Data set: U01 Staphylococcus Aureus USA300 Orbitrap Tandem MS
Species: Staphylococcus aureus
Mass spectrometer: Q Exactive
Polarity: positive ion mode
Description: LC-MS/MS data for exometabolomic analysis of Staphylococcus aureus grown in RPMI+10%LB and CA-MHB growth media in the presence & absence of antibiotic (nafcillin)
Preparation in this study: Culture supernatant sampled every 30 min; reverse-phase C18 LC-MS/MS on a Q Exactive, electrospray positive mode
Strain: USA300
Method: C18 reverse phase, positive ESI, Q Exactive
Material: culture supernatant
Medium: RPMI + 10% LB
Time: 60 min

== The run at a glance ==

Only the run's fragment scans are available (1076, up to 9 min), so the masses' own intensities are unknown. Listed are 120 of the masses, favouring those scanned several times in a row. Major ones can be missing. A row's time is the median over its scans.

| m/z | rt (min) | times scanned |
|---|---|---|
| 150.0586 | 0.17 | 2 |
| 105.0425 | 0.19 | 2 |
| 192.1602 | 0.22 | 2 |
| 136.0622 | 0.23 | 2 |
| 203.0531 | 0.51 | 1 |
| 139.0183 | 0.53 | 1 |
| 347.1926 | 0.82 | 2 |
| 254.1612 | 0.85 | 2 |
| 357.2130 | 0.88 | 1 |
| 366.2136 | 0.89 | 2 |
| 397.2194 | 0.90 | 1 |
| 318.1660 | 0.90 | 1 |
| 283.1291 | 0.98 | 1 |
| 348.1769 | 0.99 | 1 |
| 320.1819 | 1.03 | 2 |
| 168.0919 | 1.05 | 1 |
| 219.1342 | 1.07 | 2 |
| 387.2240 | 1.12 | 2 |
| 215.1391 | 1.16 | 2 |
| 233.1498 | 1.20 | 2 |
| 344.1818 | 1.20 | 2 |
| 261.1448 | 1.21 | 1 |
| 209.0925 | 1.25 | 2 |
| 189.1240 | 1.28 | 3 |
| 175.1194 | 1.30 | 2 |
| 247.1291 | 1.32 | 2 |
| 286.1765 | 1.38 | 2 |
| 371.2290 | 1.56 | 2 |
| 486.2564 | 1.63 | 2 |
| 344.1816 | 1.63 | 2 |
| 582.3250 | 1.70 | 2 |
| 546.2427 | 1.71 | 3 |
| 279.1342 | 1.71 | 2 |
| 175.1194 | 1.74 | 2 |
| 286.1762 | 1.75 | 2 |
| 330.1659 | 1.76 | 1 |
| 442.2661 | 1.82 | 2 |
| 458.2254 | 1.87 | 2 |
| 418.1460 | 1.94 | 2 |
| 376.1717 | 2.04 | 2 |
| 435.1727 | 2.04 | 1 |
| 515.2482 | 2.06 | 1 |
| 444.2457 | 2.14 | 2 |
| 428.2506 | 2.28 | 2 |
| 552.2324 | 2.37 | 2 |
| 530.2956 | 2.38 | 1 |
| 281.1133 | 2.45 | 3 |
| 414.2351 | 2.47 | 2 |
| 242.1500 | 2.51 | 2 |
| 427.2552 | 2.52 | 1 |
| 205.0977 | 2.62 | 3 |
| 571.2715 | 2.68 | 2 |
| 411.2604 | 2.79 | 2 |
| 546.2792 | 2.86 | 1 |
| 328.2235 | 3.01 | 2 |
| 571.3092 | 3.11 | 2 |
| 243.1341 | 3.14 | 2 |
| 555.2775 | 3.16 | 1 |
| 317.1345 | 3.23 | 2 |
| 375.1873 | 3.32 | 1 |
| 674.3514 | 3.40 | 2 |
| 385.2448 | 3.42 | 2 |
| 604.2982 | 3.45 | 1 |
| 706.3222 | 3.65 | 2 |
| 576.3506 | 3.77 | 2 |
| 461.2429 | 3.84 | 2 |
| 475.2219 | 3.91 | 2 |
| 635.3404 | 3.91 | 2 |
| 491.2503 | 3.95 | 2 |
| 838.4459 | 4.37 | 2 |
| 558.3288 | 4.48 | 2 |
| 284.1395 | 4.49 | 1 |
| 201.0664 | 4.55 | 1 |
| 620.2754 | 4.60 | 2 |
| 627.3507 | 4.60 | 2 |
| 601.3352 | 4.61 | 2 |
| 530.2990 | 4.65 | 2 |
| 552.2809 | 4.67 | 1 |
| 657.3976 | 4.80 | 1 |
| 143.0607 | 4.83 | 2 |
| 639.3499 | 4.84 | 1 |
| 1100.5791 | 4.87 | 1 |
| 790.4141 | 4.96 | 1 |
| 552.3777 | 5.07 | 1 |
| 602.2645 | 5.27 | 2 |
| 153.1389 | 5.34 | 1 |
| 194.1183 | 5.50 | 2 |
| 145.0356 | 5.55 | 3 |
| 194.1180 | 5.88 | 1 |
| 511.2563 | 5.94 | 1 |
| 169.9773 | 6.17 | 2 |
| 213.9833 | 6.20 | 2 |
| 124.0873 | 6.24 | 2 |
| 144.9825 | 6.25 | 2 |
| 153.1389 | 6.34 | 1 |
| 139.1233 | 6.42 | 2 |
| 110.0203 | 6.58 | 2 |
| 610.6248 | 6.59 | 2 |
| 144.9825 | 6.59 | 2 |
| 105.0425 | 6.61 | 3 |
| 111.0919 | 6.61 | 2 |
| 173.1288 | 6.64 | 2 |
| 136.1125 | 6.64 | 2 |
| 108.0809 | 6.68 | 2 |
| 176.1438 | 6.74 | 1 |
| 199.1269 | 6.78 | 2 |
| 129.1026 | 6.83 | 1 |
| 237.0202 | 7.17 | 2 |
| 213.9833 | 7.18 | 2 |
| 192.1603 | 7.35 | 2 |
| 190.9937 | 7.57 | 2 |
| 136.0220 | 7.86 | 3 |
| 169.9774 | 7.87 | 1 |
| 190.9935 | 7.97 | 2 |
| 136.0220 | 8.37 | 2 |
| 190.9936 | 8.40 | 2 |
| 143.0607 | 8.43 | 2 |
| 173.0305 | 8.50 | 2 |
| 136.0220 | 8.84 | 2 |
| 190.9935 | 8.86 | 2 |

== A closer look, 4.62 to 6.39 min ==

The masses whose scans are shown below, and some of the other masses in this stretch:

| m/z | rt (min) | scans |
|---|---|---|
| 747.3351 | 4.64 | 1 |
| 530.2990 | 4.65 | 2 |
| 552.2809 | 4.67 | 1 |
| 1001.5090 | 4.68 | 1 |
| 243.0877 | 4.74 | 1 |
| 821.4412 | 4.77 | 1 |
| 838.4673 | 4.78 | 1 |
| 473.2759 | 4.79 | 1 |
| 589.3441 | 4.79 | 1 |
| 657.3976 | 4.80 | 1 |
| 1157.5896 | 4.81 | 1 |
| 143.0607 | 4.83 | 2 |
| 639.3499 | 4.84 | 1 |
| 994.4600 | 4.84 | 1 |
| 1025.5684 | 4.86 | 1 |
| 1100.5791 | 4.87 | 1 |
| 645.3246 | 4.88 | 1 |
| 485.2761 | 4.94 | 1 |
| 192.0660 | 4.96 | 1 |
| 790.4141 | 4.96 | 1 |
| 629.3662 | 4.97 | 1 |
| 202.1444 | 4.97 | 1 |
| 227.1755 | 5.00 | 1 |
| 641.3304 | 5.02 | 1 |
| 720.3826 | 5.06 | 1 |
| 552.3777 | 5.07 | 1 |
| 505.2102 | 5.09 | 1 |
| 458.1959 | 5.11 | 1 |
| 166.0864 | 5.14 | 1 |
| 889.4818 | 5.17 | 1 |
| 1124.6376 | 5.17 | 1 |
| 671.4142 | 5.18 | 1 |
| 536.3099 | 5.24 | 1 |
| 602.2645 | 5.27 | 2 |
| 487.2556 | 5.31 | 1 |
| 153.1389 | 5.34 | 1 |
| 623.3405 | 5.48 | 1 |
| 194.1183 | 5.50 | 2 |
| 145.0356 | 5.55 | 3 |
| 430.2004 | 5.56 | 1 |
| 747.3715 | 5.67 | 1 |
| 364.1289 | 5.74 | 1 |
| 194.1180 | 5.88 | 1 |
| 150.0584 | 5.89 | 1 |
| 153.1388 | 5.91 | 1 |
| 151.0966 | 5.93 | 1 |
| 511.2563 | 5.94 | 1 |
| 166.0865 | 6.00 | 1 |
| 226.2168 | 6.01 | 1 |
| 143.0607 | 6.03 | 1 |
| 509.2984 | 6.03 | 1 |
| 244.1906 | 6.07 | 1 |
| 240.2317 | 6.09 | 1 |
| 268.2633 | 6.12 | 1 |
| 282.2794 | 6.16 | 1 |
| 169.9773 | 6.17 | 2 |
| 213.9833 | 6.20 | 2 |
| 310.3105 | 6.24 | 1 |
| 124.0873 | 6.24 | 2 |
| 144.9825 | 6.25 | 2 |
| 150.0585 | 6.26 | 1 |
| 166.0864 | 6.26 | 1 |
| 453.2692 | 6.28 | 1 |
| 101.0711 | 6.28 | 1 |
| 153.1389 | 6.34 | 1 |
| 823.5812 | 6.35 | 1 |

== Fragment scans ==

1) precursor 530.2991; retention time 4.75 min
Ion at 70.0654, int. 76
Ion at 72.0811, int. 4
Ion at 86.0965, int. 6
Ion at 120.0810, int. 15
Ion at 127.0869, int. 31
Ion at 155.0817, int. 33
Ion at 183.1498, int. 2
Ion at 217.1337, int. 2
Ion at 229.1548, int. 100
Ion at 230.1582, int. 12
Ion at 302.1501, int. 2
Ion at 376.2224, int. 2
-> Ion formula C27H40N5O6+; adduct and structure open. (p = 1.00).
Annotated peaks:
70.0654 C4H8N+
72.0811 C4H10N+
86.0965 C5H12N+
120.0810 C8H10N+
127.0869 C6H11N2O+
155.0817 C7H11N2O2+
229.1548 C11H21N2O3+

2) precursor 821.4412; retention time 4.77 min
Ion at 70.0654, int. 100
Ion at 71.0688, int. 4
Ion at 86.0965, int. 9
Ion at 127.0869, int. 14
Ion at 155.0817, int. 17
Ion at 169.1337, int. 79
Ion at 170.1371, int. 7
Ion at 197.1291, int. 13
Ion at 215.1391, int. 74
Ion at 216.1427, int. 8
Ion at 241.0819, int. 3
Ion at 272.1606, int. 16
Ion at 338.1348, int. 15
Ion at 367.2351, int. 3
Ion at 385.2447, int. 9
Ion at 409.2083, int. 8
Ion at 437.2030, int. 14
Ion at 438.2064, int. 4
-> Ion C38H61N8O12+, likely [M+H]+ of C38H60N8O12; structure open. (p = 0.97).
Ranked candidates for C38H60N8O12 [M+H]+:
0.19 CC(C)CC(NC(=O)C(NC(=O)C1CCCN1C(=O)C(CCC(=O)O)NC(=O)C1CCC(=O)N1)C(C)C)C(=O)NCC(=O)N1CCCC1C(=O)NC(C(=O)O)C(C)C (in silico)
0.81 other
Annotated peaks:
70.0654 C4H8N+
86.0965 C5H12N+
127.0869 C6H11N2O+
155.0817 C7H11N2O2+
169.1337 C9H17N2O+
197.1291 C10H17N2O2+
215.1391 C10H19N2O3+
272.1606 C12H22N3O4+
338.1348 C15H20N3O6+

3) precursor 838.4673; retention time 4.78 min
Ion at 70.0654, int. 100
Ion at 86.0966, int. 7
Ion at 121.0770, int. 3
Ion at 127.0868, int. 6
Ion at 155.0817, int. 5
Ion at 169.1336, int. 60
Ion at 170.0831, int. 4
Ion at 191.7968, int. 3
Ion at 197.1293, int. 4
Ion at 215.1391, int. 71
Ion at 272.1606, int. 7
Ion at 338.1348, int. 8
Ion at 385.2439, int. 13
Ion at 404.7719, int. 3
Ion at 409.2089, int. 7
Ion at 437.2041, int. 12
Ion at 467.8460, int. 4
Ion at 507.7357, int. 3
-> Elutes with scan 2, and together they fit one molecule, C38H60N8O12, as [M+H]+ there and [M+NH4]+ here. So this ion is probably C38H64N9O12+.
Ranked candidates for C38H60N8O12 [M+NH4]+:
0.21 CC(C)CC(NC(=O)C(NC(=O)C1CCCN1C(=O)C(CCC(=O)O)NC(=O)C1CCC(=O)N1)C(C)C)C(=O)NCC(=O)N1CCCC1C(=O)NC(C(=O)O)C(C)C (in silico)
0.79 other
Annotated peaks:
70.0654 C4H8N+
86.0966 C5H12N+
127.0868 C6H11N2O+
155.0817 C7H11N2O2+
169.1336 C9H17N2O+
215.1391 C10H19N2O3+
272.1606 C12H22N3O4+
338.1348 C15H20N3O6+
385.2439 C17H37O9+

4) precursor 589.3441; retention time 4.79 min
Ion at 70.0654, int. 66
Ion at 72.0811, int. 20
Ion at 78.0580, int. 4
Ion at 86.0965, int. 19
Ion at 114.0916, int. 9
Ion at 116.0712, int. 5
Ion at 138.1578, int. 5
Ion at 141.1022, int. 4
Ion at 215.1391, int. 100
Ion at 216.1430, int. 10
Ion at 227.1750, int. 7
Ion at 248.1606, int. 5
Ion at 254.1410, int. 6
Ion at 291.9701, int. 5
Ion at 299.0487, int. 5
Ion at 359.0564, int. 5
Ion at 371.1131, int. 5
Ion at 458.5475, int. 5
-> Tentative composition C27H49N4O10+. (p = 0.72).
Annotated peaks:
70.0654 C4H8N+
72.0811 C4H10N+
86.0965 C5H12N+
114.0916 C6H12NO+
116.0712 C5H10NO2+
141.1022 C7H13N2O+
215.1391 C10H19N2O3+
227.1750 C12H23N2O2+
248.1606 C10H22N3O4+

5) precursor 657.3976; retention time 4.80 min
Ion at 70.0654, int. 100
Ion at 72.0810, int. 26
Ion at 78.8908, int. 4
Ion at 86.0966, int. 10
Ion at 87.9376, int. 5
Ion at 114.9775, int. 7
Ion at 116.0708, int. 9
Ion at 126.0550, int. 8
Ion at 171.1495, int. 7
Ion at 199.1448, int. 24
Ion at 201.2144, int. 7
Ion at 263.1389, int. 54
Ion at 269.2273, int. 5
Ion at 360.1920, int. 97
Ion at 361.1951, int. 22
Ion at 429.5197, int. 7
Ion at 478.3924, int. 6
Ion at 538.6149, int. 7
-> Tentatively CC(C)C(N)C(=O)NC(C(=O)NC(C(=O)N1CCCC1C(=O)N1CCCC1C(=O)NC(Cc1ccccc1)C(=O)O)C(C)C)C(C)C or a related isomer (C34H52N6O7, [M+H]+). (p = 0.65).
Annotated peaks:
70.0654 C4H8N+
72.0810 C4H10N+
86.0966 C5H12N+
116.0708 C5H10NO2+
126.0550 C6H8NO2+
171.1495 C9H19N2O+
199.1448 C10H19N2O2+
263.1389 C14H19N2O3+
269.2273 C20H29+
360.1920 C19H26N3O4+
478.3924 C30H48N5+

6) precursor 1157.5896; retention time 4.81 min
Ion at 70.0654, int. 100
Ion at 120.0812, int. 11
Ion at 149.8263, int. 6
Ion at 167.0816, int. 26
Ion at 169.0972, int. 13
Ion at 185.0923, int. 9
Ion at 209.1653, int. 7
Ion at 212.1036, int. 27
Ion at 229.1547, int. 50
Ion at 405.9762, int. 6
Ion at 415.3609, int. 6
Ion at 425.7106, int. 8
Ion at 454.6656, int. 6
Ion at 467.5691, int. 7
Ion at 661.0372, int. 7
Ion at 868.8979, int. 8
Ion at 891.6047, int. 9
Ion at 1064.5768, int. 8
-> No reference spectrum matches. Formula: undetermined. Low-mass fragments fit 169.0972 C8H13N2O2+, 167.0816 C8H11N2O2+, 120.0812 C8H10N+, 70.0654 C4H8N+. Often a marker: 70.0654 (proline immonium); isomers are possible.

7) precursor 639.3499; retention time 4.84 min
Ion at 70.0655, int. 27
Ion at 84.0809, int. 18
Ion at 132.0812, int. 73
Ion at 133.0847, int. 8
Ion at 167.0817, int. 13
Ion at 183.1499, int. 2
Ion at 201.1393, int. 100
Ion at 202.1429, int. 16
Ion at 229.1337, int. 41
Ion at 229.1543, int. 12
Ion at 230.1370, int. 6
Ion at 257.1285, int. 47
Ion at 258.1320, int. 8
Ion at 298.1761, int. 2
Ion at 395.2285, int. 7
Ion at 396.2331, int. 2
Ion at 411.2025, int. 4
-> Ion C33H47N6O7+, likely [M+H]+ of C33H46N6O7; structure open. (p = 0.95).
Annotated peaks:
70.0655 C4H8N+
84.0809 C5H10N+
132.0812 C9H10N+
167.0817 C8H11N2O2+
201.1393 C13H17N2+
229.1337 C14H17N2O+
229.1543 C11H21N2O3+
257.1285 C15H17N2O2+
395.2285 C19H31N4O5+
411.2025 C22H27N4O4+

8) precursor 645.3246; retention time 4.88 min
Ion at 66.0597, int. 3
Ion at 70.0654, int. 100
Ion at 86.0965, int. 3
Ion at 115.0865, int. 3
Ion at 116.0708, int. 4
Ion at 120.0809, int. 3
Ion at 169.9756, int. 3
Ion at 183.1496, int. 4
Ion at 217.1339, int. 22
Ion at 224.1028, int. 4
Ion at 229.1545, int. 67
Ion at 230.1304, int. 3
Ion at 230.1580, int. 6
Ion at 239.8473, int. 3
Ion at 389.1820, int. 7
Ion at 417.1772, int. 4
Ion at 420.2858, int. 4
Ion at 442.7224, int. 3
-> Ion C31H45N6O9+, likely [M+H]+ of C31H44N6O9; structure open. (p = 0.92).
Annotated peaks:
70.0654 C4H8N+
116.0708 C5H10NO2+
217.1339 C13H17N2O+
224.1028 C10H14N3O3+
229.1545 C11H21N2O3+
417.1772 C20H25N4O6+

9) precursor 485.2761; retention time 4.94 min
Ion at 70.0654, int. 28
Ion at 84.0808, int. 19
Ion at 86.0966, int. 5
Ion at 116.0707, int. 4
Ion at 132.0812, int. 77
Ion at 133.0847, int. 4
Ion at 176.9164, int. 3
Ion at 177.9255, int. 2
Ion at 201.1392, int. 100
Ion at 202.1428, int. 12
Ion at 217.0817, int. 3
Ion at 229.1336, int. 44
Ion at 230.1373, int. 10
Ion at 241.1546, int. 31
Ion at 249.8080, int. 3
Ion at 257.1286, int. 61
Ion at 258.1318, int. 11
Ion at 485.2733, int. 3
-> Ion formula C26H37N4O5+; adduct and structure open. (p = 0.98).
Annotated peaks:
70.0654 C4H8N+
84.0808 C5H10N+
86.0966 C5H12N+
132.0812 C9H10N+
201.1392 C13H17N2+
229.1336 C14H17N2O+
241.1546 C12H21N2O3+
257.1286 C15H17N2O2+
485.2733 precursor

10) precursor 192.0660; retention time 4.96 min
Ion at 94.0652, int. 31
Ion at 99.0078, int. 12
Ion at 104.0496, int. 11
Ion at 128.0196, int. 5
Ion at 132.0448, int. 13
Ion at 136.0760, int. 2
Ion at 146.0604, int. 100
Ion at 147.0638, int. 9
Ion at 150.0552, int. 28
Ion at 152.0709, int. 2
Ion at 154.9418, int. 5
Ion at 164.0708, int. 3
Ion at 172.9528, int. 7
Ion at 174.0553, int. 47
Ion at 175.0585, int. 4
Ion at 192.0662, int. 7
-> Ion C10H10NO3+, likely [M+H]+ of C10H9NO3; structure open. (p = 0.87).
Annotated peaks:
94.0652 C6H8N+
99.0078 C4H3O3+
104.0496 C7H6N+
132.0448 C8H6NO+
146.0604 C9H8NO+
150.0552 C8H8NO2+
174.0553 C10H8NO2+
192.0662 precursor

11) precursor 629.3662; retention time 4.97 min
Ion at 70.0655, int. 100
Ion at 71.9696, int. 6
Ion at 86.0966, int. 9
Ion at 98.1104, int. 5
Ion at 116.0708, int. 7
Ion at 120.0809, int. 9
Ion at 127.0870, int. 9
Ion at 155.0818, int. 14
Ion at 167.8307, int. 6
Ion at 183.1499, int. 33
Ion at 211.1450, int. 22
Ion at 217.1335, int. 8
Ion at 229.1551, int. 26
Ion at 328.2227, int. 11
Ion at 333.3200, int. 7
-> Tentatively CCC(C)C(NC(=O)C1CCCN1C(=O)C(Cc1ccccc1)NC(=O)C1CCCN1C(=O)CN)C(=O)NC(C(=O)O)C(C)C or a related isomer (C32H48N6O7, [M+H]+). (p = 0.52).
Ranked candidates for C32H48N6O7 [M+H]+:
0.44 CCC(C)C(NC(=O)C1CCCN1C(=O)C(Cc1ccccc1)NC(=O)C1CCCN1C(=O)CN)C(=O)NC(C(=O)O)C(C)C
0.07 CC(C)CC(NC(=O)C1CCCN1C(=O)C(Cc1ccccc1)NC(=O)C1CCCN1C(=O)CN)C(=O)NC(C(=O)O)C(C)C (in silico)
0.49 other
Annotated peaks:
70.0655 C4H8N+
86.0966 C5H12N+
116.0708 C5H10NO2+
120.0809 C8H10N+
127.0870 C6H11N2O+
155.0818 C7H11N2O2+
183.1499 C10H19N2O+
211.1450 C11H19N2O2+
217.1335 C13H17N2O+
229.1551 C11H21N2O3+

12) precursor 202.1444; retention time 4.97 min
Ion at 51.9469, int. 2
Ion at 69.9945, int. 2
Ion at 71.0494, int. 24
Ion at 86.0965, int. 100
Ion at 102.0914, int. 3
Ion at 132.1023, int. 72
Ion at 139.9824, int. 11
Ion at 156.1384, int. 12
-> Ion C10H20NO3+, likely [M+H]+ of C10H19NO3; structure open. (p = 0.99).
Annotated peaks:
71.0494 C4H7O+
86.0965 C5H12N+
132.1023 C6H14NO2+
156.1384 C9H18NO+

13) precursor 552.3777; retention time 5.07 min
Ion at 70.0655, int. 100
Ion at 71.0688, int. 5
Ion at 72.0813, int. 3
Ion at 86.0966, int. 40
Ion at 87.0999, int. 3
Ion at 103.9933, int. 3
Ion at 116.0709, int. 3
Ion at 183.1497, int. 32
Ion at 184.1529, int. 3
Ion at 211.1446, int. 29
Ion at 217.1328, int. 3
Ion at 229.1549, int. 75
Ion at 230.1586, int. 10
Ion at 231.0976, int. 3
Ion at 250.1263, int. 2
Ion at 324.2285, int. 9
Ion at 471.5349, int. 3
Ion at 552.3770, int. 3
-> Ion C28H50N5O6+, likely [M+H]+ of C28H49N5O6; structure open. (p = 0.98).
Ranked candidates for C28H49N5O6 [M+H]+:
0.22 CC(C)CC(N)C(=O)N1CCCC1C(=O)NC(CC(C)C)C(=O)N1CCCC1C(=O)NC(CC(C)C)C(=O)O
0.14 CCC(C)C(N)C(=O)N1CCCC1C(=O)NC(C(=O)N1CCCC1C(=O)NC(C(=O)O)C(C)CC)C(C)CC (in silico)
0.64 other
Annotated peaks:
70.0655 C4H8N+
86.0966 C5H12N+
183.1497 C10H19N2O+
211.1446 C11H19N2O2+
229.1549 C11H21N2O3+
324.2285 C17H30N3O3+
552.3770 precursor

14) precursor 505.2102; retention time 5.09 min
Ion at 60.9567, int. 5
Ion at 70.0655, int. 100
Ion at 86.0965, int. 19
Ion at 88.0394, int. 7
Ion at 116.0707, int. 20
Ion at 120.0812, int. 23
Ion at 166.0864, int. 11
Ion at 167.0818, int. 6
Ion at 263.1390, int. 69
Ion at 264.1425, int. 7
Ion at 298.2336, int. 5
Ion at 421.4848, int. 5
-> Ion C24H33N4O6S+, likely [M+H]+ of C24H32N4O6S; structure open. (p = 0.91).
Annotated peaks:
70.0655 C4H8N+
86.0965 C5H12N+
88.0394 C3H6NO2+
116.0707 C5H10NO2+
120.0812 C8H10N+
166.0864 C9H12NO2+
167.0818 C8H11N2O2+
263.1390 C14H19N2O3+

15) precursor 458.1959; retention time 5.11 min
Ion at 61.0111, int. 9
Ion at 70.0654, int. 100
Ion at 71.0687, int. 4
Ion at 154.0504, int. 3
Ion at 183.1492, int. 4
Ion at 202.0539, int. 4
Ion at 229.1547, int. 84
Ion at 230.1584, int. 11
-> Ion formula C20H32N3O7S+; adduct and structure open. (p = 0.99).
Annotated peaks:
61.0111 C2H5S+
70.0654 C4H8N+
183.1492 C10H19N2O+
202.0539 C8H12NO3S+
229.1547 C11H21N2O3+

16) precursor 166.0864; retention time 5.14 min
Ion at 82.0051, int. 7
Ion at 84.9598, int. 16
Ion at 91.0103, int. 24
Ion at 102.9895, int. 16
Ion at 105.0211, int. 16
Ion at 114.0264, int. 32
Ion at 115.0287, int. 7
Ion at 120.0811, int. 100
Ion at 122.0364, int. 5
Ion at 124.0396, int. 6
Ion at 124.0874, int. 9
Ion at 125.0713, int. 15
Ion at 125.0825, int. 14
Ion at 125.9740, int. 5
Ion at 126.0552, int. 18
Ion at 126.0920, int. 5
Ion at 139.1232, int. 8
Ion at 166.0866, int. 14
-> Ion C9H12NO2+, likely [M+H]+ of C9H11NO2; structure open. (p = 0.95).
Ranked candidates for C9H11NO2 [M+H]+:
0.13 Phenylalanine, NC(Cc1ccccc1)C(=O)O
0.87 other
Annotated peaks:
120.0811 C8H10N+
124.0396 C6H6NO2+
126.0552 C6H8NO2+
166.0866 precursor

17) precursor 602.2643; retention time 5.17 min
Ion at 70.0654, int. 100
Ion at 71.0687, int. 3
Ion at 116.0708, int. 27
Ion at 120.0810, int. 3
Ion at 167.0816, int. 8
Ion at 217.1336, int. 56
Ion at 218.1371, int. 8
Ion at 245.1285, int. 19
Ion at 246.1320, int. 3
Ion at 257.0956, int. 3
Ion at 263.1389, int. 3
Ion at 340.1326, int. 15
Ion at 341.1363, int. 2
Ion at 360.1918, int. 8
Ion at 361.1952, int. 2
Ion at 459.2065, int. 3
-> Ion C29H40N5O7S+, likely [M+H]+ of C29H39N5O7S; structure open. (p = 0.99).
Ranked candidates for C29H39N5O7S [M+H]+:
0.21 CSCCC(NC(=O)C1CCC(=O)N1)C(=O)N1CCCC1C(=O)NC(Cc1ccccc1)C(=O)N1CCCC1C(=O)O (in silico)
0.79 other
Annotated peaks:
70.0654 C4H8N+
116.0708 C5H10NO2+
167.0816 C8H11N2O2+
217.1336 C13H17N2O+
245.1285 C14H17N2O2+
340.1326 C15H22N3O4S+

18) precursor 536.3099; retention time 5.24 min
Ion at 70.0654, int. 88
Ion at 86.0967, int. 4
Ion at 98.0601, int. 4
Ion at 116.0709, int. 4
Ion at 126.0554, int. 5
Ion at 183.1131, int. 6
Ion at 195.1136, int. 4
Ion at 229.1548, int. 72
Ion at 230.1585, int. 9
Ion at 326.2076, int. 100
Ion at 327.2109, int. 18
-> Ion C26H42N5O7+, likely [M+H]+ of C26H41N5O7; structure open. (p = 1.00).
Ranked candidates for C26H41N5O7 [M+H]+:
0.08 CC(C)CC(NC(=O)C1CCCN1C(=O)C1CCCN1C(=O)C(NC(=O)C1CCC(=O)N1)C(C)C)C(=O)O (in silico)
0.05 CCC(C)C(NC(=O)C1CCCN1C(=O)C1CCCN1C(=O)C(NC(=O)C1CCC(=O)N1)C(C)C)C(=O)O (in silico)
0.87 other
Annotated peaks:
70.0654 C4H8N+
86.0967 C5H12N+
98.0601 C5H8NO+
116.0709 C5H10NO2+
126.0554 C6H8NO2+
183.1131 C9H15N2O2+
229.1548 C11H21N2O3+
326.2076 C16H28N3O4+

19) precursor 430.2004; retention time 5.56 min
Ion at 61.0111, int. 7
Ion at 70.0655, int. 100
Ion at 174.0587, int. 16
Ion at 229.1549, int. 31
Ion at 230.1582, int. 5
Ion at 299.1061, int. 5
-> Ion C19H32N3O6S+, likely [M+H]+ of C19H31N3O6S; structure open. (p = 0.97).
Annotated peaks:
61.0111 C2H5S+
70.0655 C4H8N+
174.0587 C7H12NO2S+
229.1549 C11H21N2O3+
299.1061 C13H19N2O4S+

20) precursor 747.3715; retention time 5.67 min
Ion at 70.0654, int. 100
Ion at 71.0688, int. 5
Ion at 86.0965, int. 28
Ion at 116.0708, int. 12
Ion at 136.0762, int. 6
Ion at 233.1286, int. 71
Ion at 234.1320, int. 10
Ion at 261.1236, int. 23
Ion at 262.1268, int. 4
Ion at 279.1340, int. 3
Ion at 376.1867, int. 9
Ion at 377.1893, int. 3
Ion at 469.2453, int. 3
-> Ion C39H51N6O9+, likely [M+H]+ of C39H50N6O9; structure open. (p = 0.98).
Ranked candidates for C39H50N6O9 [M+H]+:
0.10 CC(C)CC(NC(=O)C(Cc1ccccc1)NC(=O)C1CCC(=O)N1)C(=O)N1CCCC1C(=O)NC(Cc1ccc(O)cc1)C(=O)N1CCCC1C(=O)O (in silico)
0.90 other
Annotated peaks:
70.0654 C4H8N+
86.0965 C5H12N+
116.0708 C5H10NO2+
136.0762 C8H10NO+
233.1286 C13H17N2O2+
261.1236 C14H17N2O3+
376.1867 C19H26N3O5+

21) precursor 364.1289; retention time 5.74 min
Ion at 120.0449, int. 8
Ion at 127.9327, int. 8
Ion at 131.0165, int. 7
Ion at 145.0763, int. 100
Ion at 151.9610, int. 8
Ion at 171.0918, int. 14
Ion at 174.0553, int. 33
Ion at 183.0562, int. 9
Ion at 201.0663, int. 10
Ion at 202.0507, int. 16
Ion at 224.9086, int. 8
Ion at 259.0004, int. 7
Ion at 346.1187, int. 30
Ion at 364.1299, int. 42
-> Ion C20H18N3O4+, likely [M+H]+ of C20H17N3O4; structure open. (p = 0.96).
Annotated peaks:
120.0449 C7H6NO+
145.0763 C9H9N2+
171.0918 C11H11N2+
174.0553 C10H8NO2+
183.0562 C11H7N2O+
201.0663 C11H9N2O2+
202.0507 C11H8NO3+
346.1187 C20H16N3O3+
364.1299 precursor

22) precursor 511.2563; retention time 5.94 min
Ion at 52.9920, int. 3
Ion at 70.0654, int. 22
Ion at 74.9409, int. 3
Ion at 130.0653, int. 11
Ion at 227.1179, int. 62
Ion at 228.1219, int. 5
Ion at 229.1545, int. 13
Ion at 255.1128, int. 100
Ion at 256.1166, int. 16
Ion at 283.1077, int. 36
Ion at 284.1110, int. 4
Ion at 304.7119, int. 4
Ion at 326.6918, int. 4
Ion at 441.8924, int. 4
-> Ion C27H35N4O6+, likely [M+H]+ of C27H34N4O6; structure open. (p = 0.96).
Annotated peaks:
70.0654 C4H8N+
130.0653 C9H8N+
227.1179 C14H15N2O+
229.1545 C11H21N2O3+
255.1128 C15H15N2O2+
283.1077 C16H15N2O3+

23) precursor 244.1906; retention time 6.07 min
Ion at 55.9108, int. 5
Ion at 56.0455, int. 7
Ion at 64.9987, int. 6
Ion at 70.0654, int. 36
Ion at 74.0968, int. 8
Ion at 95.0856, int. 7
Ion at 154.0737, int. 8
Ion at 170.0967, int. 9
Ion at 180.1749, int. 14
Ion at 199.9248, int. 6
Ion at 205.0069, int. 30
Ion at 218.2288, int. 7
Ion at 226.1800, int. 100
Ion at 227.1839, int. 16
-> Tentatively N-Undecanoylglycine, CCCCCCCCCCC(=O)NCC(=O)O or a related isomer (C13H25NO3, [M+H]+). (p = 0.51).
Annotated peaks:
70.0654 C4H8N+
74.0968 C4H12N+
95.0856 C7H11+
180.1749 C12H22N+
226.1800 C13H24NO2+

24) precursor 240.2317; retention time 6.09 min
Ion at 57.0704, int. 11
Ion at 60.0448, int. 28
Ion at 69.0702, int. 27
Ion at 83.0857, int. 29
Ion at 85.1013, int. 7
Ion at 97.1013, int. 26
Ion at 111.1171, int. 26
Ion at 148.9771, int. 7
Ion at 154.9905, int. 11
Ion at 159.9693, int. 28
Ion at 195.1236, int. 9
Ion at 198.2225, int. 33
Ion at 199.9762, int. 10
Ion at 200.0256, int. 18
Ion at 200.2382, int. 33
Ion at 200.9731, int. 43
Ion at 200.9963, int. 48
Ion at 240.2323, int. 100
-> Ion formula C15H30NO+; adduct and structure open. (p = 0.98).
Annotated peaks:
57.0704 C4H9+
60.0448 C2H6NO+
69.0702 C5H9+
83.0857 C6H11+
85.1013 C6H13+
97.1013 C7H13+
111.1171 C8H15+
198.2225 C13H28N+
240.2323 precursor

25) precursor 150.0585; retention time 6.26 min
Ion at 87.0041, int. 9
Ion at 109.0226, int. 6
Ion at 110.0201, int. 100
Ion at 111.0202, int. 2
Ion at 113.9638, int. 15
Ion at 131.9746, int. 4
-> Tentative composition C5H12NO2S+. The call may need more than this one scan. Much of the strong signal is not assigned to this ion.

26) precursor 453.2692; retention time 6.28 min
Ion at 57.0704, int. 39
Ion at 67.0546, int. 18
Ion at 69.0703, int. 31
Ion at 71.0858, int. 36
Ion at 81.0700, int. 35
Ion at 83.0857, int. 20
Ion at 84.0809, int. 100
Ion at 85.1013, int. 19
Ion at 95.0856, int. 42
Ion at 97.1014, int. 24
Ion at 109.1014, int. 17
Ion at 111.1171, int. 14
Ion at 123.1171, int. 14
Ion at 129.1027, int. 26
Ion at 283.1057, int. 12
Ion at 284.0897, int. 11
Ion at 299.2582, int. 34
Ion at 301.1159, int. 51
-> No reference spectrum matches. Formula: undetermined. Low-mass fragments fit 129.1027 C6H13N2O+, 123.1171 C9H15+, 111.1171 C8H15+, 109.1014 C8H13+, 97.1014 C7H13+, 95.0856 C7H11+, 85.1013 C6H13+, 84.0809 C5H10N+, 83.0857 C6H11+, 81.0700 C6H9+, 71.0858 C5H11+, 69.0703 C5H9+, 67.0546 C5H7+, 57.0704 C4H9+. Often a marker: 84.0809 (lysine or pipecolate immonium); isomers are possible.

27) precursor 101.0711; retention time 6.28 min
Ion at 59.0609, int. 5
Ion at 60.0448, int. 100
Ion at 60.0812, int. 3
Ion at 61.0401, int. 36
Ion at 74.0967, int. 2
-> Ion formula C4H9N2O+; adduct and structure open. (p = 1.00).
Annotated peaks:
59.0609 C2H7N2+
60.0448 C2H6NO+

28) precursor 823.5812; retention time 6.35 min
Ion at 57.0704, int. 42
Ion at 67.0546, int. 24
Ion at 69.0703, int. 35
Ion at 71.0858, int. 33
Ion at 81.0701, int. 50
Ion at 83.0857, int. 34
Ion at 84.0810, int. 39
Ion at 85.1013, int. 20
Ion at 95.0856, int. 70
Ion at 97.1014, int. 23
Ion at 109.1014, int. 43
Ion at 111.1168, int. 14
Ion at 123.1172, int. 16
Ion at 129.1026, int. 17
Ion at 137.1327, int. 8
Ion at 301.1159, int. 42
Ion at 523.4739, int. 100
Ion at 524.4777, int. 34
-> Tentatively CCCCCCCCCCCCCCC(=O)OCC(COP(=O)(O)OCC(O)COC(=O)C(N)CCCCN)OC(=O)CCCCCCCCCCCCCC or a related isomer (C42H83N2O11P, [M+H]+). (p = 0.51).
Ranked candidates for C42H83N2O11P [M+H]+:
0.16 CCCCCCCCCCCCCCC(=O)OCC(COP(=O)(O)OCC(O)COC(=O)C(N)CCCCN)OC(=O)CCCCCCCCCCCCCC
0.06 CC(C)CCCCCCCCCCCC(=O)OCC(COP(=O)(O)OCC(O)COC(=O)C(N)CCCCN)OC(=O)CCCCCCCCCCCC(C)C (in silico)
0.78 other
Annotated peaks:
57.0704 C4H9+
67.0546 C5H7+
69.0703 C5H9+
71.0858 C5H11+
81.0701 C6H9+
83.0857 C6H11+
84.0810 C5H10N+
85.1013 C6H13+
95.0856 C7H11+
97.1014 C7H13+
109.1014 C8H13+
111.1168 C8H15+
123.1172 C9H15+
129.1026 C6H13N2O+
137.1327 C10H17+
301.1159 C9H22N2O7P+
523.4739 C33H63O4+

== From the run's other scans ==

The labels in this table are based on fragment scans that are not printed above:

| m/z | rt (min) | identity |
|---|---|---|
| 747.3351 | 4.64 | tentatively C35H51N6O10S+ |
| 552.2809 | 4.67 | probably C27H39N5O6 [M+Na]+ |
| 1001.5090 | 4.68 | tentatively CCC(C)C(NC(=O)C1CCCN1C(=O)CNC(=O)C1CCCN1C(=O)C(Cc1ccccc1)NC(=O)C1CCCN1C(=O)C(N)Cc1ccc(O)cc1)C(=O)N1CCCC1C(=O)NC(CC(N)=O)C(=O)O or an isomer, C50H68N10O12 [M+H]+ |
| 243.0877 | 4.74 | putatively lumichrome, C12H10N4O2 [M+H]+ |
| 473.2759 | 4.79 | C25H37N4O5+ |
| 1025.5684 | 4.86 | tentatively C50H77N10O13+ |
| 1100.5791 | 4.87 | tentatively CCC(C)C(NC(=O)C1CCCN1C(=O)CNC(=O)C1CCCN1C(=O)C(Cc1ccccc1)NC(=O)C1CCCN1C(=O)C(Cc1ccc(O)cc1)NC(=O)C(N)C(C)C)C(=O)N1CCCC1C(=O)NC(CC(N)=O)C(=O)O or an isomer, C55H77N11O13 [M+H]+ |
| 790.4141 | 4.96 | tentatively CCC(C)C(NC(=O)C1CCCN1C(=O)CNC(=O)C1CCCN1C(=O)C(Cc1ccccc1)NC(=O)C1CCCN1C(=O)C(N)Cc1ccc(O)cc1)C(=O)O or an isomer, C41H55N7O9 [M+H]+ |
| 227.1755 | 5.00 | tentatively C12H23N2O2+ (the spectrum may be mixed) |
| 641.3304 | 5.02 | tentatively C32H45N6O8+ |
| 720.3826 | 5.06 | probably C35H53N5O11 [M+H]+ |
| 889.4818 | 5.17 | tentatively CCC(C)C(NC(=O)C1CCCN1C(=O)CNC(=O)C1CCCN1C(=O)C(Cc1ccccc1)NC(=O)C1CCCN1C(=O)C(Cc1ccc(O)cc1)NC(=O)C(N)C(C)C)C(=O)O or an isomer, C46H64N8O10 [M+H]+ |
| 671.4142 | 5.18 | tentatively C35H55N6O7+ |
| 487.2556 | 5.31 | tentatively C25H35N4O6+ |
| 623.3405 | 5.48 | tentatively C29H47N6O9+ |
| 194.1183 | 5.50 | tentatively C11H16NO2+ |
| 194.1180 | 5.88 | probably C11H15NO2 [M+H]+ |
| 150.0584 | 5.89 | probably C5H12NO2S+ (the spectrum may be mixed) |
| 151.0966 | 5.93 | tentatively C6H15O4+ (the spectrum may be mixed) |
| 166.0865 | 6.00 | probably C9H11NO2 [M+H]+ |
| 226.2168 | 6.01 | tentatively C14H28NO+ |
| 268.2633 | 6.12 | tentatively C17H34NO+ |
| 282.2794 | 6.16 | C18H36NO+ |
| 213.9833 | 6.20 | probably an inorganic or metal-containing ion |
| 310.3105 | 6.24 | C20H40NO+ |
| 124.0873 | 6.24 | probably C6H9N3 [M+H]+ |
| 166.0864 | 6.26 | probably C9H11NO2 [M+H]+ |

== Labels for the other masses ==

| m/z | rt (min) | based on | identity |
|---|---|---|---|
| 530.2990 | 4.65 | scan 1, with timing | probably [M+H]+ of the molecule that gives 552.2809 (C27H39N5O6) |
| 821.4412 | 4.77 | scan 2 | probably C38H60N8O12 [M+H]+ |
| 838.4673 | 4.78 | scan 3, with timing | probably [M+NH4]+ of the molecule that gives 821.4412 (C38H60N8O12) |
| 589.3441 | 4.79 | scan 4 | tentatively C27H49N4O10+ |
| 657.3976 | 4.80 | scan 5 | tentatively CC(C)C(N)C(=O)NC(C(=O)NC(C(=O)N1CCCC1C(=O)N1CCCC1C(=O)NC(Cc1ccccc1)C(=O)O)C(C)C)C(C)C or an isomer, C34H52N6O7 [M+H]+ |
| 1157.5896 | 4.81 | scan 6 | unlabelled |
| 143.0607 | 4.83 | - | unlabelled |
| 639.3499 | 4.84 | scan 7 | probably C33H46N6O7 [M+H]+ |
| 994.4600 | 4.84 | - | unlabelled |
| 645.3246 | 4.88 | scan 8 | probably C31H44N6O9 [M+H]+ |
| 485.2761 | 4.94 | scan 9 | C26H37N4O5+ |
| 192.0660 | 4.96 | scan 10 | probably C10H9NO3 [M+H]+ |
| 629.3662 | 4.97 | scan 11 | tentatively CCC(C)C(NC(=O)C1CCCN1C(=O)C(Cc1ccccc1)NC(=O)C1CCCN1C(=O)CN)C(=O)NC(C(=O)O)C(C)C or an isomer, C32H48N6O7 [M+H]+ |
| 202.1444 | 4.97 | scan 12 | probably C10H19NO3 [M+H]+ |
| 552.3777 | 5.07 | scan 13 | probably C28H49N5O6 [M+H]+ |
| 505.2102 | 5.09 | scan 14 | probably C24H32N4O6S [M+H]+ |
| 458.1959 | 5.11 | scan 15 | C20H32N3O7S+ |
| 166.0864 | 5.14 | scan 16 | probably C9H11NO2 [M+H]+ |
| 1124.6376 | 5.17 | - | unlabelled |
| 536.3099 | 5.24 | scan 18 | probably C26H41N5O7 [M+H]+ |
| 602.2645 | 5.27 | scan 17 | probably C29H39N5O7S [M+H]+ |
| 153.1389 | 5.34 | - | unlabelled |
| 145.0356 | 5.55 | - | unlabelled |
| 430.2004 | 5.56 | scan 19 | probably C19H31N3O6S [M+H]+ |
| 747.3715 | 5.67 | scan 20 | probably C39H50N6O9 [M+H]+ |
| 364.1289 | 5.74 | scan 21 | probably C20H17N3O4 [M+H]+ |
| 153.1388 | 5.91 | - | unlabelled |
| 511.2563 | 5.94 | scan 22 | probably C27H34N4O6 [M+H]+ |
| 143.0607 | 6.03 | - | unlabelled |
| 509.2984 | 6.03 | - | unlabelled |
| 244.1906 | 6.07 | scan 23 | tentatively N-Undecanoylglycine or an isomer, C13H25NO3 [M+H]+ |
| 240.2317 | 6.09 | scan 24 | C15H30NO+ |
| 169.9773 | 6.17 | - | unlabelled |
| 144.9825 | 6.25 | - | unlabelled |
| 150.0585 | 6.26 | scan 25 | tentatively C5H12NO2S+ (the spectrum may be mixed) |
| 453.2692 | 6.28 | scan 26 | unlabelled |
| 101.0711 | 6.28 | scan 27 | C4H9N2O+ |
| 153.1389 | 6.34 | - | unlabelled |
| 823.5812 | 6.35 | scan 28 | tentatively CCCCCCCCCCCCCCC(=O)OCC(COP(=O)(O)OCC(O)COC(=O)C(N)CCCCN)OC(=O)CCCCCCCCCCCCCC or an isomer, C42H83N2O11P [M+H]+ |

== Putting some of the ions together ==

- At 4.67 min, 2 masses probably come from one molecule, C27H39N5O6: 552.2809 [M+Na]+ and 530.2990 [M+H]+.
- At 4.77 min, 2 masses probably come from one molecule, C38H60N8O12: 821.4412 [M+H]+ and 838.4673 [M+NH4]+.